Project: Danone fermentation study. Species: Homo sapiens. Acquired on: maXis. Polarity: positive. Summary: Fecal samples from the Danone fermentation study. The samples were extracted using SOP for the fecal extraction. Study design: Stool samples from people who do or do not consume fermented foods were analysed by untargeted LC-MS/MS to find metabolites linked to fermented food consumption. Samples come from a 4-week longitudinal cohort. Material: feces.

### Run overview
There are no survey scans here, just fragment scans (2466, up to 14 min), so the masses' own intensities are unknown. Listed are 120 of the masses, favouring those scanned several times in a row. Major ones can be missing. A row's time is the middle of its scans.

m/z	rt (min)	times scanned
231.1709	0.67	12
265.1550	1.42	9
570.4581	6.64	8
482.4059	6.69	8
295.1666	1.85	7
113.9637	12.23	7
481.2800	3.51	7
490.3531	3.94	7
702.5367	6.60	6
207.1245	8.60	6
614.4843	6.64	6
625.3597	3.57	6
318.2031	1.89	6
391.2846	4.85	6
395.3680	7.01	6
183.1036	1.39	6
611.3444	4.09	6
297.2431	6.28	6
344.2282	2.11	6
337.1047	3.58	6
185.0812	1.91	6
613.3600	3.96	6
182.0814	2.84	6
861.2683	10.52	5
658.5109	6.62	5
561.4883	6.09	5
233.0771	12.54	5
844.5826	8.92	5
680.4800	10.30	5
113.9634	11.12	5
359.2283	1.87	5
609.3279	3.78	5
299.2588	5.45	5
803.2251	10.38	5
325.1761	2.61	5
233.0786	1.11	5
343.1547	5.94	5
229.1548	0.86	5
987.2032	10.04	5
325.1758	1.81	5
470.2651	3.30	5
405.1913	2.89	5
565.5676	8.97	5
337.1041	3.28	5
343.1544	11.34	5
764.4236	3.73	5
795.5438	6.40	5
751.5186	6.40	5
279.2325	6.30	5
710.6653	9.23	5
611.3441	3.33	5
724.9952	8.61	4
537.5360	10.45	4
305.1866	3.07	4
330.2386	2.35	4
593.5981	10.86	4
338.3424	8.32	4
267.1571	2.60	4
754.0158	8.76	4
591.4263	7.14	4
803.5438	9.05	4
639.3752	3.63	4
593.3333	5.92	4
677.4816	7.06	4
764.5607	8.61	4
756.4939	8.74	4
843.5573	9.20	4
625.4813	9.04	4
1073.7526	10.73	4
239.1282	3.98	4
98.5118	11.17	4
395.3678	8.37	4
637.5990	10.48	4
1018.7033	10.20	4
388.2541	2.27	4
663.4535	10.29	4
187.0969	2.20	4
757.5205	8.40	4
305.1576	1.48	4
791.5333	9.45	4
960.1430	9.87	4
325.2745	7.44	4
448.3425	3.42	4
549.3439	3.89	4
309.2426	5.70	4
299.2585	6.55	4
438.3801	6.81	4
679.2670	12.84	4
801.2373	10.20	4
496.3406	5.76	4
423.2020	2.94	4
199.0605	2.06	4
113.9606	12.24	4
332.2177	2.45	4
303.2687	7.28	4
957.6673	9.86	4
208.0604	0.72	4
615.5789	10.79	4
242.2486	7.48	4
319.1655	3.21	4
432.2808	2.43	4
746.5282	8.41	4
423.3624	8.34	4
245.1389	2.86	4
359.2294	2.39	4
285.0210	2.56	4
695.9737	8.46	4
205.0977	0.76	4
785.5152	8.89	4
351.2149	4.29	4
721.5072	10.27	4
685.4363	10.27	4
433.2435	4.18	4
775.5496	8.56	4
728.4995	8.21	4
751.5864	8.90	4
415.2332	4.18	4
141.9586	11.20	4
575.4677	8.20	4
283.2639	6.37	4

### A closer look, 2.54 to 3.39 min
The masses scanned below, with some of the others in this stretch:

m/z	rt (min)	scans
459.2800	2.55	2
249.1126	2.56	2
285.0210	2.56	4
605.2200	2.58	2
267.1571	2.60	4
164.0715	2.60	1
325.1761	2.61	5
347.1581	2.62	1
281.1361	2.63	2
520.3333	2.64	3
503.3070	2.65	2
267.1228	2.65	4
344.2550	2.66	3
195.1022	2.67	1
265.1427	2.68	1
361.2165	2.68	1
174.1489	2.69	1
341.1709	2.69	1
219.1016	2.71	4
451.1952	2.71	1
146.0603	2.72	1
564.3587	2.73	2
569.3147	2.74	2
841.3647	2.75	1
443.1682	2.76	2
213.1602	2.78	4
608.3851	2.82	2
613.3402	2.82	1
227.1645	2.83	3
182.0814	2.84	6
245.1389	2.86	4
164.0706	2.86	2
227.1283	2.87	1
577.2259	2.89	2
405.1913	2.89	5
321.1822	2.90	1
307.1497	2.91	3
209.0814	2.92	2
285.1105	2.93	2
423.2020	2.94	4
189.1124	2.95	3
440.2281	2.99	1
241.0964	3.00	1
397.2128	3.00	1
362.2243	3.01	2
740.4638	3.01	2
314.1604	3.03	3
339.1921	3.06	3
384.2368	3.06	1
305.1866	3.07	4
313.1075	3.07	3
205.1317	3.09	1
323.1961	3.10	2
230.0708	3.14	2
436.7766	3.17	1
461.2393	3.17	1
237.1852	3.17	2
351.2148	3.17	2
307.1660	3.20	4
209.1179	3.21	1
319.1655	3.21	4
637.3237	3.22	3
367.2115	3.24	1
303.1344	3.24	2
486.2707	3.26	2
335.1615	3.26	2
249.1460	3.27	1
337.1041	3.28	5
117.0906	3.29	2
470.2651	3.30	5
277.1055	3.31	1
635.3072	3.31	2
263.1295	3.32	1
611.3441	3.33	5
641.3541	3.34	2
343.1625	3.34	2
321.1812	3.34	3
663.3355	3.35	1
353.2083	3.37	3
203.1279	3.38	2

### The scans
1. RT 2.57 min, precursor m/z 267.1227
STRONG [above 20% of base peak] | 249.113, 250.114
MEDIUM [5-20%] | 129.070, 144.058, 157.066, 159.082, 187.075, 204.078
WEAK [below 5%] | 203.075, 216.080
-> Ion C14H19O5+, likely [M+H]+ of C14H18O5; structure open. This scan alone may not settle the call. Estimated probability 0.91.
Annotated peaks:
  249.113 C14H17O4+ (loss of H2O)
  187.075 C12H11O2+
  129.070 C10H9+

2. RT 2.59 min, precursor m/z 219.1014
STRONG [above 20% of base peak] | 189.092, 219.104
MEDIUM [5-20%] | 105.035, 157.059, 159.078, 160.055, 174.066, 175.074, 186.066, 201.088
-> Unknown.

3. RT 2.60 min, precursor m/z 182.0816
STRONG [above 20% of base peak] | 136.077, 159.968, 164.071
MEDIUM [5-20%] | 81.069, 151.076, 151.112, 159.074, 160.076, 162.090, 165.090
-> Ion C9H12NO3+, likely [M+H]+ of C9H11NO3; structure open.

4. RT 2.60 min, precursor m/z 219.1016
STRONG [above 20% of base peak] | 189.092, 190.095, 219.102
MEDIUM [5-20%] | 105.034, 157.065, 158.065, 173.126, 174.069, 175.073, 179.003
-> Tentative composition C13H15O3+.

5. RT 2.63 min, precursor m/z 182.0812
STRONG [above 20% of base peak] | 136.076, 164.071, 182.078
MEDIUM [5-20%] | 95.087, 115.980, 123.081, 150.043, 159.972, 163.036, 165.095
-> Ion C9H12NO3+, likely [M+H]+ of C9H11NO3; structure open. This scan alone may not settle the call. Estimated probability 0.80.
Annotated peaks:
  164.071 C9H10NO2+ (loss of H2O)
  136.076 C8H10NO+ (loss of CH2O2)

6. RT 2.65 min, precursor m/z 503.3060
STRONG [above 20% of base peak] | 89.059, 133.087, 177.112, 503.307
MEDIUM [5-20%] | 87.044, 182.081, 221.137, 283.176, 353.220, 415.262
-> [M+H]+ of C22H46O12, probably undecaethylene glycol, OCCOCCOCCOCCOCCOCCOCCOCCOCCOCCOCCO. Estimated probability 0.78. Class: Organooxygen compounds. This scan alone may not settle the call.
Annotated peaks:
  503.307 precursor
  283.176 C12H27O7+
  177.112 C8H17O4+
  133.087 C6H13O3+
  89.059 C4H9O2+
  87.044 C4H7O2+
Structure candidates for C22H46O12 [M+H]+, most likely first:
  undecaethylene glycol, OCCOCCOCCOCCOCCOCCOCCOCCOCCOCCOCCO (78%)
  none of these (22%)

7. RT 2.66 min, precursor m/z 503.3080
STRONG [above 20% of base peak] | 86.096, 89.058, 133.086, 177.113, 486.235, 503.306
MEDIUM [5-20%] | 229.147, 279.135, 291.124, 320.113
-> Small ions: 133.086 C6H13O3+, 86.096 C5H12N+. Commonly read as 133.086 (polyethylene glycol unit), 86.096 (leucine or isoleucine immonium), though other structures fit.

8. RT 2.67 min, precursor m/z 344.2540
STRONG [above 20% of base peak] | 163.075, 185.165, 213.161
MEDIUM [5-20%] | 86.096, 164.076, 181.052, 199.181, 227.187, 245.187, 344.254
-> Ion C17H34N3O4+, likely [M+H]+ of C17H33N3O4; structure open. Estimated probability 0.93. Class: Polypeptides. This scan alone may not settle the call.
Annotated peaks:
  344.254 precursor
  245.187 C12H25N2O3+ (loss of C5H9NO)
  213.161 C11H21N2O2+
  199.181 C11H23N2O+
  185.165 C10H21N2O+
  163.075 C10H11O2+
  86.096 C5H12N+

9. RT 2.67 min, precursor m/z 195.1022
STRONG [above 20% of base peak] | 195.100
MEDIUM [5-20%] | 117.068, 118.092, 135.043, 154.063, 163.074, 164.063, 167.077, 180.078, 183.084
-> Tentative composition C11H15O3+.

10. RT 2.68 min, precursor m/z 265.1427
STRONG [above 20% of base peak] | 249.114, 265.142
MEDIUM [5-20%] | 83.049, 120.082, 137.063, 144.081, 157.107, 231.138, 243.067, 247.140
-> Small ions: 144.081 C10H10N+, 83.049 C5H7O+.

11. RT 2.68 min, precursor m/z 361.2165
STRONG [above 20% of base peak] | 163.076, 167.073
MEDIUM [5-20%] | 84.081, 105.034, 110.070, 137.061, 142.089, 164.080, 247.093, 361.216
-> Small ions: 84.081 C5H10N+. Commonly read as 84.081 (lysine or pipecolate immonium), though other structures fit.

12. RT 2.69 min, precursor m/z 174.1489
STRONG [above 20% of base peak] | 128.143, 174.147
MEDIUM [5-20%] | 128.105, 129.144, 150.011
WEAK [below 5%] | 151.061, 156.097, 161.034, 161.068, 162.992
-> Ion C9H20NO2+, likely [M+H]+ of C9H19NO2; structure open. Estimated probability 0.92. Class: Carboxylic acids and derivatives.
Annotated peaks:
  174.147 precursor
  128.143 C8H18N+ (loss of CH2O2)

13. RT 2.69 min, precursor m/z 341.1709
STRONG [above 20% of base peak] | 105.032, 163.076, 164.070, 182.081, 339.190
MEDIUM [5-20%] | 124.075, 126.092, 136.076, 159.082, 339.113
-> Tentative composition C16H25N2O6+. Estimated probability 0.60.
Annotated peaks:
  182.081 C9H12NO3+
  164.070 C9H10NO2+
  163.076 C10H11O2+
  136.076 C8H10NO+
  126.092 C7H12NO+
  124.075 C7H10NO+

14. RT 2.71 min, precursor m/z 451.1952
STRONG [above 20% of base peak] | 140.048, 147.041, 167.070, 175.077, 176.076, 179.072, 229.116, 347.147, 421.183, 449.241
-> Neutral losses: CH2O to 421.183.

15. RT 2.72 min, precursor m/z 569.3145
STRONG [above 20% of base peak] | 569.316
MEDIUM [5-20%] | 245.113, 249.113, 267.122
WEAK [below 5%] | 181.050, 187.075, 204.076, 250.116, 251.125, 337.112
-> [M+Na]+ of C24H50O13, probably dodecaethylene glycol, OCCOCCOCCOCCOCCOCCOCCOCCOCCOCCOCCOCCO. Another ion of the same compound would help confirm this. Estimated probability 0.73.
Annotated peaks:
  569.316 precursor
  267.122 C14H19O5+
  249.113 C14H17O4+
  187.075 C12H11O2+
  181.050 C9H9O4+

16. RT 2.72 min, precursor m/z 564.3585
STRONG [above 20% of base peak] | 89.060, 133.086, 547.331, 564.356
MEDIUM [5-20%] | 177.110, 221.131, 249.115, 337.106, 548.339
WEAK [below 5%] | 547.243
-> Comes out with scan 15, and together they fit one molecule, C24H50O13, as [M+Na]+ there and [M+NH4]+ here. [M+NH4]+ of C24H50O13, probably dodecaethylene glycol, OCCOCCOCCOCCOCCOCCOCCOCCOCCOCCOCCOCCO. Estimated probability 0.70. Class: Organooxygen compounds.
Annotated peaks:
  564.356 precursor
  547.331 C24H51O13+ (loss of NH3)
  249.115 C17H15NO+•
  221.131 C17H17+
  133.086 C6H13O3+
  89.060 C4H9O2+
Structure candidates for C24H50O13 [M+NH4]+, most likely first:
  dodecaethylene glycol, OCCOCCOCCOCCOCCOCCOCCOCCOCCOCCOCCOCCO (70%)
  none of these (30%)

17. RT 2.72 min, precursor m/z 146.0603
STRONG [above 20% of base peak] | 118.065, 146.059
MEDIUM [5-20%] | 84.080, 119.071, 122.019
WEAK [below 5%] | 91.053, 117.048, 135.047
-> Ion formula C9H8NO+; adduct and structure open. Estimated probability 1.00. Class: Indoles and derivatives.
Annotated peaks:
  146.059 precursor
  118.065 C8H8N+ (loss of CO)

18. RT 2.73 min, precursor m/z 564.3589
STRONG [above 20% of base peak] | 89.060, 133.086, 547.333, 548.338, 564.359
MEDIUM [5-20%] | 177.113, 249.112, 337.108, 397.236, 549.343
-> Appears at about the same time as scan 15, and together they fit one molecule, C24H50O13, as [M+Na]+ there and [M+NH4]+ here. [M+NH4]+ of C24H50O13, probably dodecaethylene glycol, OCCOCCOCCOCCOCCOCCOCCOCCOCCOCCOCCOCCO. Estimated probability 0.72. Class: Organooxygen compounds.
Annotated peaks:
  564.359 precursor
  547.333 C24H51O13+ (loss of NH3)
  249.112 C14H17O4+
  177.113 C8H17O4+
  133.086 C6H13O3+
  89.060 C4H9O2+
Structure candidates for C24H50O13 [M+NH4]+, most likely first:
  dodecaethylene glycol, OCCOCCOCCOCCOCCOCCOCCOCCOCCOCCOCCOCCO (72%)
  none of these (28%)

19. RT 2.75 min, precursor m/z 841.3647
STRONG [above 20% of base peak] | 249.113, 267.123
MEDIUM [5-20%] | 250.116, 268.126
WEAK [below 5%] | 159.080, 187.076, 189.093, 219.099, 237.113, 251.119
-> Ion formula C44H57O16+; adduct and structure open. Estimated probability 0.94.
Annotated peaks:
  267.123 C14H19O5+
  249.113 C14H17O4+

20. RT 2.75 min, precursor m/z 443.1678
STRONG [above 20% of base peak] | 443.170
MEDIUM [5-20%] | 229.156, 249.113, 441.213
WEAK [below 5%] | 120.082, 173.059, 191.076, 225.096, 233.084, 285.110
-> No annotation.

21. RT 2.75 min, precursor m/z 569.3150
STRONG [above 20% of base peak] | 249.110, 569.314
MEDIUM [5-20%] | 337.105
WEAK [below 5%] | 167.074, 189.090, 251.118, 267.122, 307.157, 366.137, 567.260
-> [M+Na]+ of C24H50O13, probably dodecaethylene glycol, OCCOCCOCCOCCOCCOCCOCCOCCOCCOCCOCCOCCO. Another ion of the same compound would help confirm this. Estimated probability 0.74.
Annotated peaks:
  569.314 precursor
  267.122 C14H19O5+
  189.090 C12H13O2+

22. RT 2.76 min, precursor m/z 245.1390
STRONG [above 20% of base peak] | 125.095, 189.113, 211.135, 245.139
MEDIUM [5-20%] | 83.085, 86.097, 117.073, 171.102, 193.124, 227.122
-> Neutral losses: C6H10O5 to 83.085. Small ions: 171.102 C9H15O3+, 86.097 C5H12N+, 83.085 C6H11+. Commonly read as 86.097 (leucine or isoleucine immonium), though other structures fit.

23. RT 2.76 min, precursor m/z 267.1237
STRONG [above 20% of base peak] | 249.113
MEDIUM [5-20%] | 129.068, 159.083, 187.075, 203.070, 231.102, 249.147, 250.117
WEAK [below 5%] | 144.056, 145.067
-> Ion C14H19O5+, likely [M+H]+ of C14H18O5; structure open. This scan alone may not settle the call. Estimated probability 0.91.
Annotated peaks:
  249.113 C14H17O4+ (loss of H2O)
  231.102 C14H15O3+ (loss of 2 H2O)
  203.070 C12H11O3+
  187.075 C12H11O2+

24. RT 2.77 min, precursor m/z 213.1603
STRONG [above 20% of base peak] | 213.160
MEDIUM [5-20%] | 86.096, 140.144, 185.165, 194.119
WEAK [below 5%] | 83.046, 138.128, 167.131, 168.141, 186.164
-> Ion formula C11H21N2O2+; adduct and structure open. Estimated probability 0.90. Class: Carboxylic acids and derivatives.
Annotated peaks:
  213.160 precursor
  185.165 C10H21N2O+ (loss of CO)
  140.144 C9H18N+ (loss of C2H3NO2)
  138.128 C9H16N+ (loss of C2H5NO2)
  86.096 C5H12N+

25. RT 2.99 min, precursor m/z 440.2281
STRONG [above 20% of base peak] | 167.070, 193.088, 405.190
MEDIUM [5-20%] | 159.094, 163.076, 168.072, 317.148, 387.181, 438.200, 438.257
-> Tentative composition C22H34NO8+. Estimated probability 0.88.
Annotated peaks:
  405.190 C22H29O7+ (loss of H2O + NH3)
  387.181 C22H27O6+ (loss of 2 H2O + NH3)
  193.088 C14H11N+•
  167.070 C9H11O3+
  163.076 C10H11O2+

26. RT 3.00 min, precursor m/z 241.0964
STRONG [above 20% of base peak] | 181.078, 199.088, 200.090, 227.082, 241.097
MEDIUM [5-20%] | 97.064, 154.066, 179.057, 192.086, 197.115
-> No confident match or formula.

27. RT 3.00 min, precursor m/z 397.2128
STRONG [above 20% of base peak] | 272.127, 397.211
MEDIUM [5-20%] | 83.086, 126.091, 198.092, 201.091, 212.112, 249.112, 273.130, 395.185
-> Ion C23H29N2O4+, likely [M+H]+ of C23H28N2O4; structure open. Estimated probability 0.79.
Annotated peaks:
  397.211 precursor
  272.127 C16H18NO3+
  249.112 C14H17O4+
  201.091 C13H13O2+
  198.092 C13H12NO+
  126.091 C7H12NO+

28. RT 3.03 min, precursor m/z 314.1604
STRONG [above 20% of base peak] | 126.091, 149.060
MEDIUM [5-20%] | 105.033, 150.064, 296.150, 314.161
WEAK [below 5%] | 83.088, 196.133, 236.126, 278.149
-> Tentative composition C15H24NO6+. Estimated probability 0.78.
Annotated peaks:
  314.161 precursor
  296.150 C15H22NO5+ (loss of H2O)
  196.133 C11H18NO2+
  149.060 C9H9O2+
  126.091 C7H12NO+
  105.033 C7H5O+

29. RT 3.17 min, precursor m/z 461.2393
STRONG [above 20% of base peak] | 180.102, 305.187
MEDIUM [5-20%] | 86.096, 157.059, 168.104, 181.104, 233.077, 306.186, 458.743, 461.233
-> Small ions: 86.096 C5H12N+.

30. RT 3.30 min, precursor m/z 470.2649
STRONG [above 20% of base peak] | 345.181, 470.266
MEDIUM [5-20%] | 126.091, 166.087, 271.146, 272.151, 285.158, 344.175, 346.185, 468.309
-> Tentative composition C26H36N3O5+. Possibly formed in the source. Estimated probability 0.73.
Annotated peaks:
  470.266 precursor
  345.181 C19H25N2O4+
  285.158 C17H21N2O2+
  272.151 C16H20N2O2+•
  166.087 C9H12NO2+
  126.091 C7H12NO+

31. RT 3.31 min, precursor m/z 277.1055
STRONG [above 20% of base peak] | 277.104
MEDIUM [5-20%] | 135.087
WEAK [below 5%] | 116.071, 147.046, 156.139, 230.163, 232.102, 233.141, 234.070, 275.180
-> Ion formula C13H18NaO5+; adduct and structure open. Another ion of the same compound would help confirm this.

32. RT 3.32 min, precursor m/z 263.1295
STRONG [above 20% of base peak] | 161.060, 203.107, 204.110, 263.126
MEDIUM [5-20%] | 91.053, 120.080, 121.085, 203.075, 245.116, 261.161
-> Neutral losses: C2H4O2 to 203.107. Small ions: 121.085 C5H13O3+.

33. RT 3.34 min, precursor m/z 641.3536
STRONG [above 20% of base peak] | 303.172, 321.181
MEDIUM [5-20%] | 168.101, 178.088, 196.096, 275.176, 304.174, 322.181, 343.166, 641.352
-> Possibly a dimer of the ion at 321.181.

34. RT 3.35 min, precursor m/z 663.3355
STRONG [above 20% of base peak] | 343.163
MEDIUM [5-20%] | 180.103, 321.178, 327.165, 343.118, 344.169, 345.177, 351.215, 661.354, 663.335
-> Ion C34H48N4NaO8+, likely [2M+Na]+ of C17H24N2O4; structure open. Another ion of the same compound would help confirm this. Estimated probability 0.79.
Annotated peaks:
  663.335 precursor
  343.163 C17H24N2NaO4+

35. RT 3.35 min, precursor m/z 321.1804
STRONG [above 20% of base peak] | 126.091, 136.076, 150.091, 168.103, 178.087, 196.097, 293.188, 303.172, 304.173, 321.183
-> Comes out with scan 34, and together they fit one molecule, C17H24N2O4, as [2M+Na]+ there and [M+H]+ here. So this ion is probably C17H25N2O4+.
Annotated peaks:
  321.183 precursor
  303.172 C17H23N2O3+ (loss of H2O)
  196.097 C10H14NO3+
  178.087 C10H12NO2+
  150.091 C9H12NO+
  136.076 C8H10NO+
  126.091 C7H12NO+

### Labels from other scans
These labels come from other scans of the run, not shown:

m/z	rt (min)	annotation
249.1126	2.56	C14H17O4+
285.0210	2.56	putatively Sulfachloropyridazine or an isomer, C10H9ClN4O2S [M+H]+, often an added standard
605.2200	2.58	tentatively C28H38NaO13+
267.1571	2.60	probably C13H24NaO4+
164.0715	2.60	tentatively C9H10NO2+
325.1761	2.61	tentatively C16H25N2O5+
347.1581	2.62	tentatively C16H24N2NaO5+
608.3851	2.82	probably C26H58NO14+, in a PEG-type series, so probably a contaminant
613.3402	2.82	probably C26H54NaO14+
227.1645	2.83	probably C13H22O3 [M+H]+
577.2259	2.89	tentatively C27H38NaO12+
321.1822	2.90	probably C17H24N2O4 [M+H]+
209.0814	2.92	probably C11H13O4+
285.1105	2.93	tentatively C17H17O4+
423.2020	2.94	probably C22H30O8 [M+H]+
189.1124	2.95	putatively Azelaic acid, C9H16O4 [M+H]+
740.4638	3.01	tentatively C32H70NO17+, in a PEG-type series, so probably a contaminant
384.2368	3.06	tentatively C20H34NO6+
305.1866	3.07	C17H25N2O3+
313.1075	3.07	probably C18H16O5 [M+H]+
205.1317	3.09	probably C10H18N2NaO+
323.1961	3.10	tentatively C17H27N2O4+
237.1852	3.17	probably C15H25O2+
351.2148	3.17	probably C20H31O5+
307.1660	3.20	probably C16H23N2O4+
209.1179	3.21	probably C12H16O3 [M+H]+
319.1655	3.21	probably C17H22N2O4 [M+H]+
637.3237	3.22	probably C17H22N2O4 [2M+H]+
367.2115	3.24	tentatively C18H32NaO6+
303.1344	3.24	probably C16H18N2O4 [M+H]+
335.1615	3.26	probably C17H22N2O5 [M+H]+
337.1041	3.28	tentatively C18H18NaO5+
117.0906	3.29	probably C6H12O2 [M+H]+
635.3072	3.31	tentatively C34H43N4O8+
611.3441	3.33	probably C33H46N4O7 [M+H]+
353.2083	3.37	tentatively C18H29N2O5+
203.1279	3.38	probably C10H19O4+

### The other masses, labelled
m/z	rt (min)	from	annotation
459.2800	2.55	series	probably an ethoxylated polymer, in a series 44.026 Da apart in neutral mass
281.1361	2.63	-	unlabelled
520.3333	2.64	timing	probably [M+NH4]+ of the molecule that gives 503.3070 (likely undecaethylene glycol), usually a lab contaminant
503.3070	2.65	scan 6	likely undecaethylene glycol, C22H46O12 [M+H]+, usually a lab contaminant
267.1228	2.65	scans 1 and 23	probably C14H18O5 [M+H]+
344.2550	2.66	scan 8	probably C17H33N3O4 [M+H]+
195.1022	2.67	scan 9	tentatively C11H15O3+
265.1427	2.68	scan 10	unlabelled
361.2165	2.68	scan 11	unlabelled
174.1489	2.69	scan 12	probably C9H19NO2 [M+H]+
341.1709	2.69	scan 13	tentatively C16H25N2O6+
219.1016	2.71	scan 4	tentatively C13H15O3+
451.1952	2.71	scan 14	unlabelled
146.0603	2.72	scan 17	C9H8NO+
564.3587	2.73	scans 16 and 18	likely dodecaethylene glycol, C24H50O13 [M+NH4]+, usually a lab contaminant
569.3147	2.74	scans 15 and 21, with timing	probably [M+Na]+ of the molecule that gives 564.3587 (likely dodecaethylene glycol), usually a lab contaminant
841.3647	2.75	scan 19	C44H57O16+
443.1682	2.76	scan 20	unlabelled
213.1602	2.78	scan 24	C11H21N2O2+
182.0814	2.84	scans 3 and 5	probably C9H11NO3 [M+H]+
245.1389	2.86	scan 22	unlabelled
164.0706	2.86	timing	probably [M+H-H2O]+ of the molecule that gives 182.0814 (C9H11NO3)
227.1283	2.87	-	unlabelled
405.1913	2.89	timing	probably [M+H-H2O]+ of the molecule that gives 423.2020 (C22H30O8)
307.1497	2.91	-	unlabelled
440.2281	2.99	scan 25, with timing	probably [M+NH4]+ of the molecule that gives 423.2020 (C22H30O8)
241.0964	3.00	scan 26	unlabelled
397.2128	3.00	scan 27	probably C23H28N2O4 [M+H]+
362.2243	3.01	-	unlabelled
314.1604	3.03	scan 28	tentatively C15H24NO6+
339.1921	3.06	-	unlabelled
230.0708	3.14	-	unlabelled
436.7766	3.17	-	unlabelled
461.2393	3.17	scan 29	unlabelled
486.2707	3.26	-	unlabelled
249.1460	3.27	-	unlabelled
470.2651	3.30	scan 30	tentatively C26H36N3O5+
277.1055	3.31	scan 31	probably C13H18NaO5+
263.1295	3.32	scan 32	unlabelled
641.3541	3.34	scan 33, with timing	probably [2M+H]+ of the molecule that gives 321.1812 (C17H24N2O4)
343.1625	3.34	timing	probably [M+Na]+ of the molecule that gives 321.1812 (C17H24N2O4)
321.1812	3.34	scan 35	probably C17H24N2O4 [M+H]+
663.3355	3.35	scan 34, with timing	probably [2M+Na]+ of the molecule that gives 321.1812 (C17H24N2O4)

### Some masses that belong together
- At 2.65 min, 2 masses probably come from one molecule, likely undecaethylene glycol (C22H46O12), usually a lab contaminant: 503.3070 [M+H]+ and 520.3333 [M+NH4]+.
- At 2.73 min, 2 masses probably come from one molecule, likely dodecaethylene glycol (C24H50O13), usually a lab contaminant: 564.3587 [M+NH4]+ and 569.3147 [M+Na]+.
- At 2.84 min, 2 masses probably come from one molecule, C9H11NO3: 182.0814 [M+H]+ and 164.0706 [M+H-H2O]+.
- At 2.94 min, 3 masses probably come from one molecule, C22H30O8: 423.2020 [M+H]+, 440.2281 [M+NH4]+ and 405.1913 [M+H-H2O]+.
- At 3.34 min, 4 masses probably come from one molecule, C17H24N2O4: 321.1812 [M+H]+, 343.1625 [M+Na]+, 641.3541 [2M+H]+ and 663.3355 [2M+Na]+.